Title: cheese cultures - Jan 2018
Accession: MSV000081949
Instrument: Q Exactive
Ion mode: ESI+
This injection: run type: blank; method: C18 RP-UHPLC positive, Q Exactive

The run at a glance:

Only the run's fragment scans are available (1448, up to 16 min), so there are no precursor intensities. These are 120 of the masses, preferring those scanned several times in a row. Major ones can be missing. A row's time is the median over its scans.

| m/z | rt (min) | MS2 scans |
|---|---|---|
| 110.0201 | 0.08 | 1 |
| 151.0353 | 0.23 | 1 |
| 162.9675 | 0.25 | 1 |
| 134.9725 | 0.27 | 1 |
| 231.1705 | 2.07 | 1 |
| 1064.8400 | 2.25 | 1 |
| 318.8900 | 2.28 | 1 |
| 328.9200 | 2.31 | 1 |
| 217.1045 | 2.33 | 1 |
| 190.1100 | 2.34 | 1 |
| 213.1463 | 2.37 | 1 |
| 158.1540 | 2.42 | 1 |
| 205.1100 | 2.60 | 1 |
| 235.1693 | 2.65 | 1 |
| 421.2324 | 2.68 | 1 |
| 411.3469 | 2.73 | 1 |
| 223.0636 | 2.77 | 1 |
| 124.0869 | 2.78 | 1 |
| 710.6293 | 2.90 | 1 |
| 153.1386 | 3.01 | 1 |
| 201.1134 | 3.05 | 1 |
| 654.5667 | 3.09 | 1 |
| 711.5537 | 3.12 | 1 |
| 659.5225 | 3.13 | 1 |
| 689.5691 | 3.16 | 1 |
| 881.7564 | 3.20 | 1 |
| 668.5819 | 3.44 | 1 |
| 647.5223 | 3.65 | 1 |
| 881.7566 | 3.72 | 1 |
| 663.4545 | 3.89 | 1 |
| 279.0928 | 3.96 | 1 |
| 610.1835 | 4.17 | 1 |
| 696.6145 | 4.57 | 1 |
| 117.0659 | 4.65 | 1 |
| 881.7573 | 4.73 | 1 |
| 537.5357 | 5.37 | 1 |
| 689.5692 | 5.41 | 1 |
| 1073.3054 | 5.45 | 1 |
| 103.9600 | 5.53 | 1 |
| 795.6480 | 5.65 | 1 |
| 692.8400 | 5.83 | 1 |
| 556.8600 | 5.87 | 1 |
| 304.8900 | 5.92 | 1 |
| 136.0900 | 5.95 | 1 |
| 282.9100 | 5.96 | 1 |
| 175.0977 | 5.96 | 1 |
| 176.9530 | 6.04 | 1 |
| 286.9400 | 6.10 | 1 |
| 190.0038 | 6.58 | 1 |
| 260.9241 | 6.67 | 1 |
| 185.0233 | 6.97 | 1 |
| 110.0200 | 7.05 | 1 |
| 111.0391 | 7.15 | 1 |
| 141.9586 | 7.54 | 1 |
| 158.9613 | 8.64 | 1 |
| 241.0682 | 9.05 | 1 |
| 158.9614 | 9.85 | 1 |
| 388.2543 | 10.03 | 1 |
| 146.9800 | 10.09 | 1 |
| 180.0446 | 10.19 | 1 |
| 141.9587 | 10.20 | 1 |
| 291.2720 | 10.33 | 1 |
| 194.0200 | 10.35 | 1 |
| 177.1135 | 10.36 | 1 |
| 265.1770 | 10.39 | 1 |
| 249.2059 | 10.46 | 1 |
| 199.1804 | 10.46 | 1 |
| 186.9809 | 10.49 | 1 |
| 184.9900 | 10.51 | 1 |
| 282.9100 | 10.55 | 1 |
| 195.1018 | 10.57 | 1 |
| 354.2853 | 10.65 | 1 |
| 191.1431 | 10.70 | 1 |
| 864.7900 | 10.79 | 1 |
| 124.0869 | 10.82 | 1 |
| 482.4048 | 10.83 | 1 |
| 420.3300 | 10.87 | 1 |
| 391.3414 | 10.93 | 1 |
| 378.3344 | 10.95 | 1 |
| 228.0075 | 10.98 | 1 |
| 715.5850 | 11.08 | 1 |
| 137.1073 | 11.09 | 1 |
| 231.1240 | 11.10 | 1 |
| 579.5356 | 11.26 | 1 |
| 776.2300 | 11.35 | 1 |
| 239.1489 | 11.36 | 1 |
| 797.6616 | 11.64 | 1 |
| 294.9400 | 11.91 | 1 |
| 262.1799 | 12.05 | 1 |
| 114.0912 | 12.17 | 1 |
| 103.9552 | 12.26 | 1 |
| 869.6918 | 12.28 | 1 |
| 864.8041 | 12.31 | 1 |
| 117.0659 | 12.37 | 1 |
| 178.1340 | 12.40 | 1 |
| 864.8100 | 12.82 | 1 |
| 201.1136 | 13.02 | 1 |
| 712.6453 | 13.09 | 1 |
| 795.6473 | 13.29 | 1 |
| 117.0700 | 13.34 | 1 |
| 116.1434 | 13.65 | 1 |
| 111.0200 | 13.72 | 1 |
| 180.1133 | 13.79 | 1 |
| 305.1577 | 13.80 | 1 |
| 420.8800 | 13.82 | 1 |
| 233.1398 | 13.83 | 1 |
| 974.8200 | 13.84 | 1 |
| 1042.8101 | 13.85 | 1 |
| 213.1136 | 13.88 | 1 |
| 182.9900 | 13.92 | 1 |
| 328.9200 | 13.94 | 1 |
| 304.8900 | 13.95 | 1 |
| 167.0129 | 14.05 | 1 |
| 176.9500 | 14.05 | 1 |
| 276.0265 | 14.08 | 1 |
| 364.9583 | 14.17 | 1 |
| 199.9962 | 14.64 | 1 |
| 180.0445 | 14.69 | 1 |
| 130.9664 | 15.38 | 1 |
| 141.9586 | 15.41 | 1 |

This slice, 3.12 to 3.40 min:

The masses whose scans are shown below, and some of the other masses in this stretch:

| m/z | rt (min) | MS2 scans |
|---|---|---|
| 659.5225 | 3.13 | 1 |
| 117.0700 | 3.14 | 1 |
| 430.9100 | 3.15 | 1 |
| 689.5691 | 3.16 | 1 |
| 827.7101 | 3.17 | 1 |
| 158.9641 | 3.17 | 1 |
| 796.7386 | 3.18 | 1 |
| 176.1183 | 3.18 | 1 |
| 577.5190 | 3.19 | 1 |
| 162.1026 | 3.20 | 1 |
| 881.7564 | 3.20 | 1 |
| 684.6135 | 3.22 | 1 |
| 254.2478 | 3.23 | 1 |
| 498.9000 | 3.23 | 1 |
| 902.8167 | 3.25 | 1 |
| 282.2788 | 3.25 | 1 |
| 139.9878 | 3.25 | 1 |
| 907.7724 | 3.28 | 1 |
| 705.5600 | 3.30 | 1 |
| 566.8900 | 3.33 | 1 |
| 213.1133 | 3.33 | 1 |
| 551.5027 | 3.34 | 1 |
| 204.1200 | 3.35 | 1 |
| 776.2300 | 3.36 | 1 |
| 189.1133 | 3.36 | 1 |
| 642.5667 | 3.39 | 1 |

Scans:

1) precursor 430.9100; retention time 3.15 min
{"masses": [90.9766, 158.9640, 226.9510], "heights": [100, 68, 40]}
Reads as salt cluster ion. Confidence 0.80.

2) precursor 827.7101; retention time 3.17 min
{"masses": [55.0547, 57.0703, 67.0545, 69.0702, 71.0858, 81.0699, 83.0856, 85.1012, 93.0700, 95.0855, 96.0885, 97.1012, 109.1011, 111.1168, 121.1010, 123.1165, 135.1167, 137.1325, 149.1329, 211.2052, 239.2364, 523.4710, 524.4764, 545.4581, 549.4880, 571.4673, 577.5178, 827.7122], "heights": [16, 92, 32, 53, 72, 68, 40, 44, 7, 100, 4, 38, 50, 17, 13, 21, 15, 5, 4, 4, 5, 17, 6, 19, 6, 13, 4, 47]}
Ion C51H96NaO6+, likely [M+Na]+ of C51H96O6; structure open. Confidence 0.87. Likely class: Glycerolipids.
Assigned peaks: 55.0547: C4H7+ | 57.0703: C4H9+ | 67.0545: C5H7+ | 69.0702: C5H9+ | 71.0858: C5H11+ | 81.0699: C6H9+ | 83.0856: C6H11+ | 85.1012: C6H13+ | 93.0700: C7H9+ | 95.0855: C7H11+ | 97.1012: C7H13+ | 109.1011: C8H13+ | 111.1168: C8H15+ | 121.1010: C9H13+ | 123.1165: C9H15+ | 135.1167: C10H15+ | 137.1325: C10H17+ | 239.2364: C16H31O+ | 545.4581: C35H61O4+ | 549.4880: C35H65O4+ | 571.4673: C35H64NaO4+ | 827.7122: precursor

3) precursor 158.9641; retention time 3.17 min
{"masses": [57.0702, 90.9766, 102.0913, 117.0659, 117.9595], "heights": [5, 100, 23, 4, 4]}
Reads as salt cluster ion. Confidence 0.80.

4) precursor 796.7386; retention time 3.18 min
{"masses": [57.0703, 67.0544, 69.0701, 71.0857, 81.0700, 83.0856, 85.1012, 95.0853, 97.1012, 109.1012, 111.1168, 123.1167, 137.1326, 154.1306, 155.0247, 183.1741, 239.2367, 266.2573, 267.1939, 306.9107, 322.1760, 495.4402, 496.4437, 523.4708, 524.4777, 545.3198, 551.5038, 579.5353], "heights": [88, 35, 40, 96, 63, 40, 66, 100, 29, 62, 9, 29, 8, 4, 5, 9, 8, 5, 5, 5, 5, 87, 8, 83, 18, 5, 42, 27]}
Level 3: TG 46:0 | C49H94O6 | [M+NH4]+. Sum composition; the individual chains are not resolved.
Assigned peaks: 57.0703: C4H9+ | 67.0544: C5H7+ | 69.0701: C5H9+ | 71.0857: C5H11+ | 81.0700: C6H9+ | 83.0856: C6H11+ | 85.1012: C6H13+ | 95.0853: C7H11+ | 97.1012: C7H13+ | 109.1012: C8H13+ | 111.1168: C8H15+ | 123.1167: C9H15+ | 137.1326: C10H17+ | 183.1741: C12H23O+ | 239.2367: C16H31O+ | 495.4402: C31H59O4+ | 523.4708: C33H63O4+ | 551.5038: C35H67O4+ | 579.5353: C37H71O4+

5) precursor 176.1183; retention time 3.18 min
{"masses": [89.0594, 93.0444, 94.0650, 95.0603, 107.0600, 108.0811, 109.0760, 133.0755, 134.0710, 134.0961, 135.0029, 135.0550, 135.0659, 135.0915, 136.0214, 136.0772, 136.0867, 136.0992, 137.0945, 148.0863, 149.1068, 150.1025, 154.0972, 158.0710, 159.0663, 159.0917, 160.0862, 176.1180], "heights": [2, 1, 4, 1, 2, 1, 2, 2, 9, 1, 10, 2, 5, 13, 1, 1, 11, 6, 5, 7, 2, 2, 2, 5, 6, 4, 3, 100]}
Ion formula C10H14N3+; adduct and structure open. Confidence 0.99.
Assigned peaks: 93.0444: C5H5N2+ loss of C5H9N | 94.0650: C6H8N+ loss of C4H6N2 | 95.0603: C5H7N2+ loss of C5H7N | 107.0600: C6H7N2+ loss of C4H7N | 108.0811: C7H10N+ loss of C3H4N2 | 109.0760: C6H9N2+ loss of C4H5N | 133.0755: C8H9N2+ loss of C2H5N | 134.0710: C7H8N3+ loss of C3H6 | 134.0961: C9H12N+ loss of CH2N2 | 135.0915: C8H11N2+ loss of C2H3N | 136.0867: C7H10N3+ loss of C3H4 | 136.0992: C8H12N2+• | 137.0945: C7H11N3+• | 148.0863: C8H10N3+ loss of C2H4 | 149.1068: C9H13N2+ loss of HCN | 150.1025: C8H12N3+ loss of C2H2 | 159.0917: C10H11N2+ loss of NH3 | 160.0862: C9H10N3+ loss of CH4 | 176.1180: precursor

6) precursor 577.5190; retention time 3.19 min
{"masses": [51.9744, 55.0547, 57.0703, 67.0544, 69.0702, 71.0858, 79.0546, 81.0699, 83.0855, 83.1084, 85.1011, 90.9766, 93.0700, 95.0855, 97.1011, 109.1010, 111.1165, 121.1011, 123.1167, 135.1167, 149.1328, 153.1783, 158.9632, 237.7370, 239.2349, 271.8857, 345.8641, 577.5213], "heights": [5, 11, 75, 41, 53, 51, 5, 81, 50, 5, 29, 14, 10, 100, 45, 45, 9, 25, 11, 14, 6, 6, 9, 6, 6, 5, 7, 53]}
Ion formula C37H69O4+; adduct and structure open. Confidence 1.00. Likely class: Glycerolipids.
Assigned peaks: 55.0547: C4H7+ | 57.0703: C4H9+ | 67.0544: C5H7+ | 69.0702: C5H9+ | 71.0858: C5H11+ | 79.0546: C6H7+ | 81.0699: C6H9+ | 83.0855: C6H11+ | 85.1011: C6H13+ | 93.0700: C7H9+ | 95.0855: C7H11+ | 97.1011: C7H13+ | 109.1010: C8H13+ | 111.1165: C8H15+ | 121.1011: C9H13+ | 123.1167: C9H15+ | 135.1167: C10H15+ | 149.1328: C11H17+ | 577.5213: precursor

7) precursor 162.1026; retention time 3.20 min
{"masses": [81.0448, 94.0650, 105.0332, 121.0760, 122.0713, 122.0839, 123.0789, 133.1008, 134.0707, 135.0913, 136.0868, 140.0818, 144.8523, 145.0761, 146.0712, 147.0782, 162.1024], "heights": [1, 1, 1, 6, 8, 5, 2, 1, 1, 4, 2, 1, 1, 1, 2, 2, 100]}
Ion formula C9H12N3+; adduct and structure open. Confidence 1.00.
Assigned peaks: 81.0448: C4H5N2+ loss of C5H7N | 94.0650: C6H8N+ loss of C3H4N2 | 121.0760: C7H9N2+ loss of C2H3N | 122.0713: C6H8N3+ loss of C3H4 | 122.0839: C7H10N2+• | 123.0789: C6H9N3+• | 134.0707: C7H8N3+ loss of C2H4 | 135.0913: C8H11N2+ loss of HCN | 136.0868: C7H10N3+ loss of C2H2 | 145.0761: C9H9N2+ loss of NH3 | 146.0712: C8H8N3+ loss of CH4 | 147.0782: C8H9N3+• | 162.1024: precursor

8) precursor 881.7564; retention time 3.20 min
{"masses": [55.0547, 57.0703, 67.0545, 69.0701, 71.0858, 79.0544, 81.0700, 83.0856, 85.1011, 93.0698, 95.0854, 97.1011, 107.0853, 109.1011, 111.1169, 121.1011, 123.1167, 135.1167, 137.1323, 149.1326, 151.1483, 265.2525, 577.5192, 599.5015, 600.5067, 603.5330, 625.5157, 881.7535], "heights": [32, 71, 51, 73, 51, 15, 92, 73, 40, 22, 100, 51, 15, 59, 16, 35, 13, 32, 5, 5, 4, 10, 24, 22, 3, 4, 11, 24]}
Ion C55H102NaO6+, likely [M+Na]+ of C55H102O6; structure open. Confidence 0.89.
Assigned peaks: 55.0547: C4H7+ | 57.0703: C4H9+ | 67.0545: C5H7+ | 69.0701: C5H9+ | 71.0858: C5H11+ | 79.0544: C6H7+ | 81.0700: C6H9+ | 83.0856: C6H11+ | 85.1011: C6H13+ | 93.0698: C7H9+ | 95.0854: C7H11+ | 97.1011: C7H13+ | 107.0853: C8H11+ | 109.1011: C8H13+ | 111.1169: C8H15+ | 121.1011: C9H13+ | 123.1167: C9H15+ | 135.1167: C10H15+ | 137.1323: C10H17+ | 149.1326: C11H17+ | 265.2525: C18H33O+ | 625.5157: C39H70NaO4+ | 881.7535: precursor

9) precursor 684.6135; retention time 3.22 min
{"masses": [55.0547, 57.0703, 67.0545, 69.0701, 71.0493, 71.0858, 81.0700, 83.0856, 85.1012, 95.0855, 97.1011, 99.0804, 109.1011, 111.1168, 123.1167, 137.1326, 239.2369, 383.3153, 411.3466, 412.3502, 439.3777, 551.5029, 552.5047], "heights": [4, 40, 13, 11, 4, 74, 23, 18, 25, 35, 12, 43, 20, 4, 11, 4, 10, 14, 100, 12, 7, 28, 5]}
Lipid: TG 38:0 (C41H78O6, [M+NH4]+). Sum composition; the individual chains are not resolved.
Assigned peaks: 57.0703: C4H9+ | 67.0545: C5H7+ | 69.0701: C5H9+ | 71.0493: C4H7O+ | 71.0858: C5H11+ | 81.0700: C6H9+ | 83.0856: C6H11+ | 85.1012: C6H13+ | 95.0855: C7H11+ | 97.1011: C7H13+ | 99.0804: C6H11O+ | 109.1011: C8H13+ | 123.1167: C9H15+ | 137.1326: C10H17+ | 239.2369: C16H31O+ | 383.3153: C23H43O4+ | 411.3466: C25H47O4+ | 439.3777: C27H51O4+ | 551.5029: C35H67O4+ loss of C6H15NO2

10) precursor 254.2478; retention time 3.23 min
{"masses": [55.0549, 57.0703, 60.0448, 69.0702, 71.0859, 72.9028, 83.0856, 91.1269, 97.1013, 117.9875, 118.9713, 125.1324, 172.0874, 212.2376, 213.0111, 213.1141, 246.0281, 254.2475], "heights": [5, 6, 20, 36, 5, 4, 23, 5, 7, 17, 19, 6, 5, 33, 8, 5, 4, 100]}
Ion formula C16H32NO+; adduct and structure open. Confidence 1.00.
Chance of each structure: 0.13 N-[(Z)-tetradec-9-enyl]acetamide, CCCCC=CCCCCCCCCNC(C)=O as [M+H]+ | 0.10 N-(3-hydroxytetradecan-2-yl)acetamide, CCCCCCCCCCCC(O)C(C)NC(C)=O as [M+H-H2O]+ | 0.77 none of these
Assigned peaks: 55.0549: C4H7+ loss of C12H25NO | 57.0703: C4H9+ loss of C12H23NO | 60.0448: C2H6NO+ loss of C14H26 | 69.0702: C5H9+ loss of C11H23NO | 71.0859: C5H11+ loss of C11H21NO | 83.0856: C6H11+ loss of C10H21NO | 97.1013: C7H13+ loss of C9H19NO | 125.1324: C9H17+ loss of C7H15NO | 212.2376: C14H30N+ loss of C2H2O | 254.2475: precursor

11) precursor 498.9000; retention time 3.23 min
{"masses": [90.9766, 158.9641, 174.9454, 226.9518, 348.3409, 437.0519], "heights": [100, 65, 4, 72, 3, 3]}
Reads as salt cluster ion. Confidence 0.96.

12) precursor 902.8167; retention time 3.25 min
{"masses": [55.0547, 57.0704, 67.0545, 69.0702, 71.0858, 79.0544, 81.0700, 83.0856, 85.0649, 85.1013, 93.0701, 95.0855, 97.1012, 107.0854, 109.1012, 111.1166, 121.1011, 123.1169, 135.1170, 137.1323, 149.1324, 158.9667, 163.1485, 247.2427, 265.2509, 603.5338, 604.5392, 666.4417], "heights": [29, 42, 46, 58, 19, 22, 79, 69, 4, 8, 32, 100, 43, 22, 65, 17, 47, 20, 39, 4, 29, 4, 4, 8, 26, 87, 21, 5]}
Level 3: TG 54:3 | C57H104O6 | [M+NH4]+. Only the total of carbons and double bonds is known.
Assigned peaks: 55.0547: C4H7+ | 57.0704: C4H9+ | 67.0545: C5H7+ | 69.0702: C5H9+ | 71.0858: C5H11+ | 79.0544: C6H7+ | 81.0700: C6H9+ | 83.0856: C6H11+ | 85.0649: C5H9O+ | 85.1013: C6H13+ | 93.0701: C7H9+ | 95.0855: C7H11+ | 97.1012: C7H13+ | 107.0854: C8H11+ | 109.1012: C8H13+ | 111.1166: C8H15+ | 121.1011: C9H13+ | 123.1169: C9H15+ | 135.1170: C10H15+ | 137.1323: C10H17+ | 149.1324: C11H17+ | 163.1485: C12H19+ | 247.2427: C18H31+ | 603.5338: C39H71O4+

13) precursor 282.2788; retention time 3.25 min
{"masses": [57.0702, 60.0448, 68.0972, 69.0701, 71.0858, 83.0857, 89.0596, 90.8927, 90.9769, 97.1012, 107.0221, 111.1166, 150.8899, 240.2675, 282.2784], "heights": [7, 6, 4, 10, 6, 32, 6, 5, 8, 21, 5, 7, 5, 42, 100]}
Ion formula C18H36NO+; adduct and structure open. Confidence 1.00.
Chance of each structure: 0.13 CCCCCCC=CCCCCCCCCNC(C)=O as [M+H]+ (in silico) | 0.08 N-[(2S,3R)-3-hydroxyhexadecan-2-yl]acetamide, CCCCCCCCCCCCCC(O)C(C)NC(C)=O as [M+H-H2O]+ | 0.79 none of these
Assigned peaks: 57.0702: C4H9+ | 60.0448: C2H6NO+ | 69.0701: C5H9+ | 71.0858: C5H11+ | 83.0857: C6H11+ loss of C12H25NO | 97.1012: C7H13+ loss of C11H23NO | 111.1166: C8H15+ loss of C10H21NO | 240.2675: C16H34N+ loss of C2H2O | 282.2784: precursor

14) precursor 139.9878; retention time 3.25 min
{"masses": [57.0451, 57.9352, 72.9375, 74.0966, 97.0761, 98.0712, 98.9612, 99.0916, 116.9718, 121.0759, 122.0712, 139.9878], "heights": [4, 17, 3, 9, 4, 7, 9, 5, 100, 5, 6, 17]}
Probably not a sample metabolite as such: nickel adduct ion, NiC4H6N2+. Confidence 0.60.

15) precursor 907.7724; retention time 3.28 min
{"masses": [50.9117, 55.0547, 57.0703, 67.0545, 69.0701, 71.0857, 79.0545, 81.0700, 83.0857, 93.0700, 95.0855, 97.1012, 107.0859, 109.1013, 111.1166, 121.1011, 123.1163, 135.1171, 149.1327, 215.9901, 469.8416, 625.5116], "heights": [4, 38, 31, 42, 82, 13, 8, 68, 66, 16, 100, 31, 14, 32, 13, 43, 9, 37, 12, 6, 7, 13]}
Tentative composition C57H104NaO6+.
Assigned peaks: 55.0547: C4H7+ | 57.0703: C4H9+ | 67.0545: C5H7+ | 69.0701: C5H9+ | 71.0857: C5H11+ | 79.0545: C6H7+ | 81.0700: C6H9+ | 83.0857: C6H11+ | 93.0700: C7H9+ | 95.0855: C7H11+ | 97.1012: C7H13+ | 107.0859: C8H11+ | 109.1013: C8H13+ | 111.1166: C8H15+ | 121.1011: C9H13+ | 123.1163: C9H15+ | 135.1171: C10H15+ | 149.1327: C11H17+

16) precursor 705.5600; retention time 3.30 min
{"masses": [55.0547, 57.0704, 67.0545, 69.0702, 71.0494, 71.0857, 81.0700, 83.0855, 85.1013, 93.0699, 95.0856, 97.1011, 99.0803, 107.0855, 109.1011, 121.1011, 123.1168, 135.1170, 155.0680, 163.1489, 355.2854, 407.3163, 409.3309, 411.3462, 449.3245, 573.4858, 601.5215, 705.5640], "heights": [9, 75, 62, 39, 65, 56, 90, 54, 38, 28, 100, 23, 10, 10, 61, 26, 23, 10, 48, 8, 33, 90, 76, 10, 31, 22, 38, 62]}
Tentative composition C41H78NaO7+.
Assigned peaks: 55.0547: C4H7+ | 57.0704: C4H9+ | 67.0545: C5H7+ | 69.0702: C5H9+ | 71.0494: C4H7O+ | 71.0857: C5H11+ | 81.0700: C6H9+ | 83.0855: C6H11+ | 85.1013: C6H13+ | 93.0699: C7H9+ | 95.0856: C7H11+ | 97.1011: C7H13+ | 99.0803: C6H11O+ | 107.0855: C8H11+ | 109.1011: C8H13+ | 121.1011: C9H13+ | 123.1168: C9H15+ | 135.1170: C10H15+ | 155.0680: C6H12NaO3+ | 163.1489: C12H19+ | 355.2854: C21H39O4+ | 407.3163: C25H43O4+ | 409.3309: C25H45O4+ | 449.3245: C25H46NaO5+ | 573.4858: C35H66NaO4+ loss of C6H12O3 | 601.5215: C39H69O4+ | 705.5640: precursor

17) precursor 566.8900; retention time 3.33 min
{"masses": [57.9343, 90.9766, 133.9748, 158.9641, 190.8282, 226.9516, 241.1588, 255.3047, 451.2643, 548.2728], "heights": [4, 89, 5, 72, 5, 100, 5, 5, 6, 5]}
Reads as salt cluster ion. Confidence 0.80.

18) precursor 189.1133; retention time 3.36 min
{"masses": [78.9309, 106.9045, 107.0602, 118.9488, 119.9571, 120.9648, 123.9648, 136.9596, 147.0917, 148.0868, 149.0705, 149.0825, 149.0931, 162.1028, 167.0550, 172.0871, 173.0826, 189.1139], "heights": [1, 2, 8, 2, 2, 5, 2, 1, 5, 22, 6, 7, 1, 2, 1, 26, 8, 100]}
Ion formula C10H13N4+; adduct and structure open. Confidence 1.00.
Assigned peaks: 107.0602: C6H7N2+ loss of C4H6N2 | 147.0917: C9H11N2+ loss of CH2N2 | 148.0868: C8H10N3+ loss of C2H3N | 149.0825: C7H9N4+ loss of C3H4 | 162.1028: C9H12N3+ loss of HCN | 172.0871: C10H10N3+ loss of NH3 | 173.0826: C9H9N4+ loss of CH4 | 189.1139: precursor

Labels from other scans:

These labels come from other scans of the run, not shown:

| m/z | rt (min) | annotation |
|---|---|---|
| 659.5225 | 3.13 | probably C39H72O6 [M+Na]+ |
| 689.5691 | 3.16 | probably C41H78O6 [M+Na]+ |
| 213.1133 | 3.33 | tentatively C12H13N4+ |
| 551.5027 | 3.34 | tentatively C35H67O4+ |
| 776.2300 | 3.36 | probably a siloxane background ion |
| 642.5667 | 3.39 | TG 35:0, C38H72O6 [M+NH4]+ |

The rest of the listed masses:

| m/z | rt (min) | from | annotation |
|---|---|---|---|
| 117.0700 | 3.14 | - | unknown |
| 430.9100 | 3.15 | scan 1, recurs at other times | probably a salt cluster ion (perhaps background, or a peak's tail) |
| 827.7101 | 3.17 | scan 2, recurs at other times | probably C51H96O6 [M+Na]+ (perhaps background, or a peak's tail) |
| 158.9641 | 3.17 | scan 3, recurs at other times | probably a salt cluster ion (perhaps background, or a peak's tail) |
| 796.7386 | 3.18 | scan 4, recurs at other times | TG 46:0, C49H94O6 [M+NH4]+ (perhaps background, or a peak's tail) |
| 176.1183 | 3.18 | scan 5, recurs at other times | C10H14N3+ (perhaps background, or a peak's tail) |
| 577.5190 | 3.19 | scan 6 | C37H69O4+ |
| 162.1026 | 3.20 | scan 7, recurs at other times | C9H12N3+ (perhaps background, or a peak's tail) |
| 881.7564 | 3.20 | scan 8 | probably C55H102O6 [M+Na]+ |
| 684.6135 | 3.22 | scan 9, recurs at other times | TG 38:0, C41H78O6 [M+NH4]+ (perhaps background, or a peak's tail) |
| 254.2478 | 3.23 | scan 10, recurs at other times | C16H32NO+ (perhaps background, or a peak's tail) |
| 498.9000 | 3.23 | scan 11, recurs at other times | probably a salt cluster ion (perhaps background, or a peak's tail) |
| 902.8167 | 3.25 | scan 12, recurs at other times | TG 54:3, C57H104O6 [M+NH4]+ (perhaps background, or a peak's tail) |
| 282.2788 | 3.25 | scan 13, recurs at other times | C18H36NO+ (perhaps background, or a peak's tail) |
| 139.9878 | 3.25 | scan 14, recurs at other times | probably a nickel adduct ion (perhaps background, or a peak's tail) |
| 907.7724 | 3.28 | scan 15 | tentatively C57H104NaO6+ |
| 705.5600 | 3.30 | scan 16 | tentatively C41H78NaO7+ |
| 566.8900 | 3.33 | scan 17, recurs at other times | probably a salt cluster ion (perhaps background, or a peak's tail) |
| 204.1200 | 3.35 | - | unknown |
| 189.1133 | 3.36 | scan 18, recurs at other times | C10H13N4+ (perhaps background, or a peak's tail) |